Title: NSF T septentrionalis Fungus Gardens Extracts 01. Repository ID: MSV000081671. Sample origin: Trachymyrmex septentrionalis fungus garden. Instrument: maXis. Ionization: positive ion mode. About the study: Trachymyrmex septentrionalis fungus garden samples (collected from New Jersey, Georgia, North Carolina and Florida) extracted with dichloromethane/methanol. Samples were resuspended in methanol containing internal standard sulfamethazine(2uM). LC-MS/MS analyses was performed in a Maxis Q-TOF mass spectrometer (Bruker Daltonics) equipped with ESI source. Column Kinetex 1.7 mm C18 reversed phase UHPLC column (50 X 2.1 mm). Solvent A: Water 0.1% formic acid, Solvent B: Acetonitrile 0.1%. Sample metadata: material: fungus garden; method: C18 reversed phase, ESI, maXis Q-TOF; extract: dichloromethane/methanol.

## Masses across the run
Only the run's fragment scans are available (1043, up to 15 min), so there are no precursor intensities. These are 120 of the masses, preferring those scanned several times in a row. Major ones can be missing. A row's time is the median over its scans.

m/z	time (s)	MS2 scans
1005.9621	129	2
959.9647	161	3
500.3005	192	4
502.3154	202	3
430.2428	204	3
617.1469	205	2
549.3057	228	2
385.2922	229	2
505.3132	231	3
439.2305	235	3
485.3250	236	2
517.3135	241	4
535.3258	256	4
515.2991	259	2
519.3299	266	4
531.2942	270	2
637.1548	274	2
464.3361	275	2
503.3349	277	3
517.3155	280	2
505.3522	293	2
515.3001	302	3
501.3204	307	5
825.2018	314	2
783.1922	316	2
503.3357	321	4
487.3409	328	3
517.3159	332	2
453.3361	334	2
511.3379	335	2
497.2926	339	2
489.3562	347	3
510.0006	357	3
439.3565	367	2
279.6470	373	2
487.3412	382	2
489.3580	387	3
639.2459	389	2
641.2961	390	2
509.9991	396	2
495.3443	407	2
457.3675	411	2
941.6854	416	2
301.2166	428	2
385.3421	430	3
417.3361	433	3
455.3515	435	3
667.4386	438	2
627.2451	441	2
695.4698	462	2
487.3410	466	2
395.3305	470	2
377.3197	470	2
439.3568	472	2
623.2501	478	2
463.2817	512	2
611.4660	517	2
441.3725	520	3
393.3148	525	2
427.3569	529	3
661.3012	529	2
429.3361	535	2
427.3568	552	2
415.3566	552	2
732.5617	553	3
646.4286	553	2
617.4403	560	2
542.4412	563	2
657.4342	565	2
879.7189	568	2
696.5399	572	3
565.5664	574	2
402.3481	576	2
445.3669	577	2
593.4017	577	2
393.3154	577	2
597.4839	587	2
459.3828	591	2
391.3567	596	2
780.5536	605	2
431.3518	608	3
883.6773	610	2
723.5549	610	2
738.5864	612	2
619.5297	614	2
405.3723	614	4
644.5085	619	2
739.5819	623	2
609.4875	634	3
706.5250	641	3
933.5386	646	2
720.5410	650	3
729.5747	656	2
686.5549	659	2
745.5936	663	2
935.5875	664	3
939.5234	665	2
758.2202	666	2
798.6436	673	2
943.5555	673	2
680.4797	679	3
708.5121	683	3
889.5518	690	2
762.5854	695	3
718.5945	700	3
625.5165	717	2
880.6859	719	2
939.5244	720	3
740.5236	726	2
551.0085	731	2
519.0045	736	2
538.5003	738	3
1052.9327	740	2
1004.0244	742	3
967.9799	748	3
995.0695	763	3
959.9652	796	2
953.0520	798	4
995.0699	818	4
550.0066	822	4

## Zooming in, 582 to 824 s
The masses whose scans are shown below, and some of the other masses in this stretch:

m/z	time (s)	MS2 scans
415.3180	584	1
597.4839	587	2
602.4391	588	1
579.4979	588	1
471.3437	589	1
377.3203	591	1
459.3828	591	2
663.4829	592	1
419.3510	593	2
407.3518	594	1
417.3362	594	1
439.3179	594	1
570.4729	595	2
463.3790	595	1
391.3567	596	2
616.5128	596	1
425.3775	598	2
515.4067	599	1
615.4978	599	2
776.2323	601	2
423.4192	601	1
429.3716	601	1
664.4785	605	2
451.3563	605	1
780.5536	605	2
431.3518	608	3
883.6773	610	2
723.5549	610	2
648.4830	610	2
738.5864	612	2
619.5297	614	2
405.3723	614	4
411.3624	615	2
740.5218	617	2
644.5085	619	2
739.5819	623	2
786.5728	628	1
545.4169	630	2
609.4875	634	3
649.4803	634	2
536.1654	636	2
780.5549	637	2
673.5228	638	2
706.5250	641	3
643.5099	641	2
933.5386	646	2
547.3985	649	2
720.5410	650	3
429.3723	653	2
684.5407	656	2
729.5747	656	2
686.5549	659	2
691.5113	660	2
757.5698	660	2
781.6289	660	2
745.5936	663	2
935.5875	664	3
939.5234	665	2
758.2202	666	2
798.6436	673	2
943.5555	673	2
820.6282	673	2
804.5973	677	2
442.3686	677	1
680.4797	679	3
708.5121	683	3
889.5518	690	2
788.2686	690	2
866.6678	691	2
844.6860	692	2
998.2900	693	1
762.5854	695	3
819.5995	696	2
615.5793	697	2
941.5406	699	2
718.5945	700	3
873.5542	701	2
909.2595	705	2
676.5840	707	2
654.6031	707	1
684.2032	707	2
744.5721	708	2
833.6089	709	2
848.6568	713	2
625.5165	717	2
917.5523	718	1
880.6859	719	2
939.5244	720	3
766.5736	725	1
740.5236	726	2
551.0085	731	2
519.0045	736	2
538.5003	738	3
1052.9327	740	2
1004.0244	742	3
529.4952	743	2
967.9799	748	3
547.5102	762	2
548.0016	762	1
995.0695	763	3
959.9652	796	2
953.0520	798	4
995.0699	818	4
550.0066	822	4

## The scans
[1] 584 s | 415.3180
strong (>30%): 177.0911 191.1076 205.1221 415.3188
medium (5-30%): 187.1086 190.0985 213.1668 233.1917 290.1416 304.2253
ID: Ion formula probably C25H44NaO3+. Another ion of the same compound would help confirm this.
Peak formulas, by exact mass:
m/z 177.0911 C11H13O2+
m/z 187.1086 C11H16NaO+
m/z 205.1221 C13H17O2+
m/z 415.3188 C25H44NaO3+ precursor

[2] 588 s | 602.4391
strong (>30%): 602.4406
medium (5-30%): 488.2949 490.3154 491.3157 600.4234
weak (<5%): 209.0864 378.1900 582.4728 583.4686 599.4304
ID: Ion formula probably C34H61NNaO6+. A better scan would help confirm this.

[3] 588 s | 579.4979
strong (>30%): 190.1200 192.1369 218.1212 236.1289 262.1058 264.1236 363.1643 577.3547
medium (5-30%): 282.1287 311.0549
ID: Ion formula probably C36H67O5+. A better scan would help confirm this. Some main peaks are unassigned, so the spectrum may be mixed.

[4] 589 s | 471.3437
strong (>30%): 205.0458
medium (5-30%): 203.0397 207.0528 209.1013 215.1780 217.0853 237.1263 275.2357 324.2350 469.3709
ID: Ion formula probably C28H48NaO4+.

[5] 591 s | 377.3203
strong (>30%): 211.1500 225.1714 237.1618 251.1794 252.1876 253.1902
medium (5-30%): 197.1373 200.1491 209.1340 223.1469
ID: Ion formula probably C28H41+.

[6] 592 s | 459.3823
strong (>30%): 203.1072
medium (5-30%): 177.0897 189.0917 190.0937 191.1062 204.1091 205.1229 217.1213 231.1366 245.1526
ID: Ion formula probably C30H51O3+.
Peak formulas, by exact mass:
m/z 189.0917 C12H13O2+
m/z 191.1062 C12H15O2+
m/z 203.1072 C13H15O2+
m/z 205.1229 C13H17O2+
m/z 217.1213 C14H17O2+
m/z 231.1366 C15H19O2+
m/z 245.1526 C16H21O2+

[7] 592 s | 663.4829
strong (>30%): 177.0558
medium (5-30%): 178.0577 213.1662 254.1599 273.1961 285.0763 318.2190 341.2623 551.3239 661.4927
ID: Ion formula probably C39H67O8+. A better scan would help confirm this. Some main peaks are unassigned, so the spectrum may be mixed.

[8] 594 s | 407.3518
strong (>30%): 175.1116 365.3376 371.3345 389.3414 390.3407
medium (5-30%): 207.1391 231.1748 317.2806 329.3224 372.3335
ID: Ion formula probably C26H47O3+. Some main peaks are unassigned, so the spectrum may be mixed.

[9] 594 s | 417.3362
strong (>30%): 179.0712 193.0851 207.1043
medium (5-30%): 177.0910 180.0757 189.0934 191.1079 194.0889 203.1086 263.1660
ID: Ion formula C27H45O3+; adduct and structure open.

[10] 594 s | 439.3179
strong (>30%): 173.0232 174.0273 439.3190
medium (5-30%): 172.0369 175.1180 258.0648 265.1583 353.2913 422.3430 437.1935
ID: Ion formula probably C27H44NaO3+.

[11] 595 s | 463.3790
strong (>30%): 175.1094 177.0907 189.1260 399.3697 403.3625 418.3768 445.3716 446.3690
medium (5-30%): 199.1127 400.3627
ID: Ion formula probably C29H51O4+.

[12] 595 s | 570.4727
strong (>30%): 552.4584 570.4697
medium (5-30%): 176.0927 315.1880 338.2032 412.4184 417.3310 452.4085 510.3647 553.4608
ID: Ion formula probably C33H64NO6+.

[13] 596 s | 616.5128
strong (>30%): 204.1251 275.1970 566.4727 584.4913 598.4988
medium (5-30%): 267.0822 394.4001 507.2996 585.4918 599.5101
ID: Ion formula probably C35H70NO7+. A better scan would help confirm this.

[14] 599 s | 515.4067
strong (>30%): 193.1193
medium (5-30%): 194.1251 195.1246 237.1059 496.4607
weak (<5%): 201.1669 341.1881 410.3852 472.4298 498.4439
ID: Ion formula probably C31H56NaO4+. Another ion of the same compound would help confirm this.
Peak formulas, by exact mass:
m/z 193.1193 C10H18NaO2+

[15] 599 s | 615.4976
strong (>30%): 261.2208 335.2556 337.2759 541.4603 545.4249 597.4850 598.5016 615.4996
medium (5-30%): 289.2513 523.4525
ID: Ion formula probably C39H67O5+.

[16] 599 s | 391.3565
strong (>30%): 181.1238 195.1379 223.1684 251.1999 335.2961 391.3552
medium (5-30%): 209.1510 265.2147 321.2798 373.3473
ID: Ion formula C26H47O2+; adduct and structure open.
Peak formulas, by exact mass:
m/z 195.1379 C12H19O2+ (C14H28 lost)
m/z 223.1684 C14H23O2+ (C12H24 lost)
m/z 251.1999 C16H27O2+ (C10H20 lost)
m/z 265.2147 C17H29O2+ (C9H18 lost)
m/z 321.2798 C21H37O2+ (C5H10 lost)
m/z 373.3473 C26H45O+ (H2O lost)
m/z 391.3552 C26H47O2+ precursor

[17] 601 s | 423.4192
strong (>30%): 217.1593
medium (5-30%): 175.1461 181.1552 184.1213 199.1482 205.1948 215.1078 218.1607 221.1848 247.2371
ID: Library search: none. Candidate ion formulas, none certain: C28H55O2+, score 0.21.

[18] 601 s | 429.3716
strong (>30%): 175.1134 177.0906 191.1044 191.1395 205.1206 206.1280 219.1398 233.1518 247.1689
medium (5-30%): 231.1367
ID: Ion formula C29H49O2+; adduct and structure open. A better scan would help confirm this.

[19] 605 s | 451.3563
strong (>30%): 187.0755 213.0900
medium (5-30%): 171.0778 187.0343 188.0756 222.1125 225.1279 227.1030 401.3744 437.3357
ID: Ion formula probably C31H47O2+. Some main peaks are unassigned, so the spectrum may be mixed.

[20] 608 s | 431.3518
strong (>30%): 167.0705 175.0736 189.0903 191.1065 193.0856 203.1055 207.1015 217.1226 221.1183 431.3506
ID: Ion formula C28H47O3+; adduct and structure open.
Peak formulas, by exact mass:
m/z 167.0705 C9H11O3+
m/z 189.0903 C12H13O2+
m/z 191.1065 C12H15O2+
m/z 193.0856 C11H13O3+
m/z 203.1055 C13H15O2+
m/z 207.1015 C12H15O3+
m/z 217.1226 C14H17O2+
m/z 431.3506 C28H47O3+ precursor

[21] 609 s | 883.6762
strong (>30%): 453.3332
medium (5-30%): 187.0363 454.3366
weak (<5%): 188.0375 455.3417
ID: Ion formula C56H92NaO6+; adduct and structure open. Another ion of the same compound would help confirm this.
Peak formulas, by exact mass:
m/z 187.0363 C9H8NaO3+
m/z 453.3332 C28H46NaO3+

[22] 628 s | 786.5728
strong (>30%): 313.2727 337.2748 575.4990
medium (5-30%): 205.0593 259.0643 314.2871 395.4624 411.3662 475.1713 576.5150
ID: Ion formula probably C43H80NO11+.

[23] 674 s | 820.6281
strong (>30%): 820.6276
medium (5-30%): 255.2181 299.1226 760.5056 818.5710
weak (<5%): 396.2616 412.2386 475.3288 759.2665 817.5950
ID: Ion formula C46H87NNaO9+; adduct and structure open. Another ion of the same compound would help confirm this.

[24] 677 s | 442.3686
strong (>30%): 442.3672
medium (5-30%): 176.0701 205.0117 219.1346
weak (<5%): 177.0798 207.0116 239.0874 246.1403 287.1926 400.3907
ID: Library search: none. Candidate ion formulas, none certain: C29H48NO2+, score 0.09.

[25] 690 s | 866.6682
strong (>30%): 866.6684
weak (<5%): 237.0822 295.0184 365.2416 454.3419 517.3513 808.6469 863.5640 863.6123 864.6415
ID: Ion formula C48H93NNaO10+; adduct and structure open. Another ion of the same compound would help confirm this.

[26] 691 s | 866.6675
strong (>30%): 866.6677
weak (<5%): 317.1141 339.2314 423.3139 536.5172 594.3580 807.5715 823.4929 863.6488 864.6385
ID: Ion formula probably C48H93NNaO10+. Another ion of the same compound would help confirm this.

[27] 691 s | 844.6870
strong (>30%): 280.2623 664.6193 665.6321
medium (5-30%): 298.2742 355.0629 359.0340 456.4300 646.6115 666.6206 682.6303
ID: Ion formula C48H94NO10+; adduct and structure open.

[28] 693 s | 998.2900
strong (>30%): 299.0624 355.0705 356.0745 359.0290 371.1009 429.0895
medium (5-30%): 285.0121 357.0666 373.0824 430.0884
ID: Likely siloxane background ion.

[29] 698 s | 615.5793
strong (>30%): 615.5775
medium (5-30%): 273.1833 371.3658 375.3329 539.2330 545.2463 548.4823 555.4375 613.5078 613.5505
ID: Ion formula C38H76N2NaO2+; adduct and structure open. Another ion of the same compound would help confirm this.

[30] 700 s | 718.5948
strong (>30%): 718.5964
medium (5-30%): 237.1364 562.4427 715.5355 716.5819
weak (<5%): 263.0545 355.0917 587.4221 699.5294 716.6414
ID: Ion formula probably C42H81NNaO6+. Another ion of the same compound would help confirm this.

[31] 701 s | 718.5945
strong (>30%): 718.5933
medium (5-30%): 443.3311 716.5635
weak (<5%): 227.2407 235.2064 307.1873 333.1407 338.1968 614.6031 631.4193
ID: Ion formula probably C42H81NNaO6+. Another ion of the same compound would help confirm this.

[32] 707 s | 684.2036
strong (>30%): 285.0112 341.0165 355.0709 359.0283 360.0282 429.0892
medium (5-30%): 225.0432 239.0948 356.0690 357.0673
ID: Likely siloxane background ion.

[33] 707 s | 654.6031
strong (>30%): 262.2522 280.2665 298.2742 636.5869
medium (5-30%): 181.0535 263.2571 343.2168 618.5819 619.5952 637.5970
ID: Ion formula C40H80NO5+; adduct and structure open.

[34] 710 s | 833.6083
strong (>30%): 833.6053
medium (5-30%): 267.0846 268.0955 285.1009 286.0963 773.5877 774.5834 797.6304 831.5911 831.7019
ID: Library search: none. No formula scored well. Losses from the precursor: HCl to 797.6304, C2H4O2 to 773.5877.

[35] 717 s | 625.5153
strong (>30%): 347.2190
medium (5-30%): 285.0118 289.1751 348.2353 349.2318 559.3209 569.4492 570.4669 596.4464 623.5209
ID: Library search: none. Candidate ion formulas, none certain: C36H69N2O6+, score 0.17.

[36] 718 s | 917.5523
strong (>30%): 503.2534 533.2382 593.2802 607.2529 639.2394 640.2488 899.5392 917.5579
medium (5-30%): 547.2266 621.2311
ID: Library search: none. No formula scored well. Losses from the precursor: H2O to 899.5392.

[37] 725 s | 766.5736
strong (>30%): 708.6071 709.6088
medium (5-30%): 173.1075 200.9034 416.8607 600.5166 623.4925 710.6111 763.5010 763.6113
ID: Ion formula probably C44H81NO7P+. Some main peaks are unassigned, so the spectrum may be mixed.

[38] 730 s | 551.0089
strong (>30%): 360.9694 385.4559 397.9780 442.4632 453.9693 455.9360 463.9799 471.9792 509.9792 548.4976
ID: Likely inorganic or metal-containing ion.

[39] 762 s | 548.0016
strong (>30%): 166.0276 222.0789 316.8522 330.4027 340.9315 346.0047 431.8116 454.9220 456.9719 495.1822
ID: Likely inorganic or metal-containing ion.

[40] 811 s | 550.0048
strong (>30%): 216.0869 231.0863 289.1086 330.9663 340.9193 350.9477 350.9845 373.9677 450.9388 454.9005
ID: Likely inorganic or metal-containing ion.

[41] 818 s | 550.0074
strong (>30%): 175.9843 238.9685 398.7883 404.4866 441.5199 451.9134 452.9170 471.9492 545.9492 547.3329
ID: Likely inorganic or metal-containing ion.

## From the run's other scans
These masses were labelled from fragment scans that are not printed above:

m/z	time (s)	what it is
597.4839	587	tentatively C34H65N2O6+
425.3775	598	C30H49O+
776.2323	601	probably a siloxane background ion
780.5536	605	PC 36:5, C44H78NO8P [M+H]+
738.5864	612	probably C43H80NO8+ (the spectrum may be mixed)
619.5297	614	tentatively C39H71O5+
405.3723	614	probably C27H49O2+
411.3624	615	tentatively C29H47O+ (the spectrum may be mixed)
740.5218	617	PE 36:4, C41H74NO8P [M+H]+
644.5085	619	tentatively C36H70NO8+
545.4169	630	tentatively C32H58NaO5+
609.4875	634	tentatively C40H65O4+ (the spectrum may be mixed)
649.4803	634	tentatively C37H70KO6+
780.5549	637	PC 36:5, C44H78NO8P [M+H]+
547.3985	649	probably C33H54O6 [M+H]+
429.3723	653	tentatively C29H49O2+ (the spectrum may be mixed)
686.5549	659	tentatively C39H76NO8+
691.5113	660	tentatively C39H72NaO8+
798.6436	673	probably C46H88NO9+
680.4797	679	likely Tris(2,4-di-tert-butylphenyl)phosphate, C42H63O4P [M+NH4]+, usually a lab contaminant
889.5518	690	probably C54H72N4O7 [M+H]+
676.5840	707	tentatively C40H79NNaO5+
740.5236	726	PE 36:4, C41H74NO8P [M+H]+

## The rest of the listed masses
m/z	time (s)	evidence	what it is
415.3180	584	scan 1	tentatively C25H44NaO3+
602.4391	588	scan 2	tentatively C34H61NNaO6+
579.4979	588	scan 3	tentatively C36H67O5+ (the spectrum may be mixed)
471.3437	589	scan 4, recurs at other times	tentatively C28H48NaO4+ (perhaps background, or a peak's tail)
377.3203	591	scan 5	tentatively C28H41+
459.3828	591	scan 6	tentatively C30H51O3+
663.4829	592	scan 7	tentatively C39H67O8+ (the spectrum may be mixed)
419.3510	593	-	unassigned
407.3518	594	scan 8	tentatively C26H47O3+ (the spectrum may be mixed)
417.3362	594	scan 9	probably C27H45O3+
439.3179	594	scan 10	tentatively C27H44NaO3+
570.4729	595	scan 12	tentatively C33H64NO6+
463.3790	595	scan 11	tentatively C29H51O4+
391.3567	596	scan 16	C26H47O2+
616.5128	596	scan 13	tentatively C35H70NO7+
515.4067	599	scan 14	tentatively C31H56NaO4+
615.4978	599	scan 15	tentatively C39H67O5+
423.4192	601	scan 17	unassigned
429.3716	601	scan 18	probably C29H49O2+
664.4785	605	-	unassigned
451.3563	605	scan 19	tentatively C31H47O2+ (the spectrum may be mixed)
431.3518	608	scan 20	C28H47O3+
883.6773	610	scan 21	probably C56H92NaO6+
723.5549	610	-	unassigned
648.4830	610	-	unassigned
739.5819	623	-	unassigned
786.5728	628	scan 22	tentatively C43H80NO11+
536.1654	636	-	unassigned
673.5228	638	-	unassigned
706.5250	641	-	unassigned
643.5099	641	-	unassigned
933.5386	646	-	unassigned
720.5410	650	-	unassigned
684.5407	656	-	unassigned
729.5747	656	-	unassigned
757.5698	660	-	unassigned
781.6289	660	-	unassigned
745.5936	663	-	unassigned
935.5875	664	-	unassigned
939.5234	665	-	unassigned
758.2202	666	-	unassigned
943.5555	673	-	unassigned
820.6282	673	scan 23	probably C46H87NNaO9+
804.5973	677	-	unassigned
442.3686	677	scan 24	unassigned
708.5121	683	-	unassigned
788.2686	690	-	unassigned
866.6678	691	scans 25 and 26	probably C48H93NNaO10+
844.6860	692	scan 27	probably C48H94NO10+
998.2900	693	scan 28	probably a siloxane background ion
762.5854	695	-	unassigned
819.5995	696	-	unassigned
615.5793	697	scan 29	probably C38H76N2NaO2+
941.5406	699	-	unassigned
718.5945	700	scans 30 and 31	tentatively C42H81NNaO6+
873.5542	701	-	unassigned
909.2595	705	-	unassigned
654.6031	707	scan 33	probably C40H80NO5+
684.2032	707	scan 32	probably a siloxane background ion
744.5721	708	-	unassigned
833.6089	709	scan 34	unassigned
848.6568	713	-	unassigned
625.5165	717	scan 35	unassigned
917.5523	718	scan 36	unassigned
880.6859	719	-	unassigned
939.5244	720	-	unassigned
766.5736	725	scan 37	tentatively C44H81NO7P+ (the spectrum may be mixed)
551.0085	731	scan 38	probably an inorganic or metal-containing ion
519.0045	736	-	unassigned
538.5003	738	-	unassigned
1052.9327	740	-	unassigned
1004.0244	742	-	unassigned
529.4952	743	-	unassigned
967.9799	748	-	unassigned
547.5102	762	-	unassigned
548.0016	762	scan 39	probably an inorganic or metal-containing ion
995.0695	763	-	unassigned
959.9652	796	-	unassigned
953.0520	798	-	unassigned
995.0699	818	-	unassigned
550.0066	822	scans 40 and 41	probably an inorganic or metal-containing ion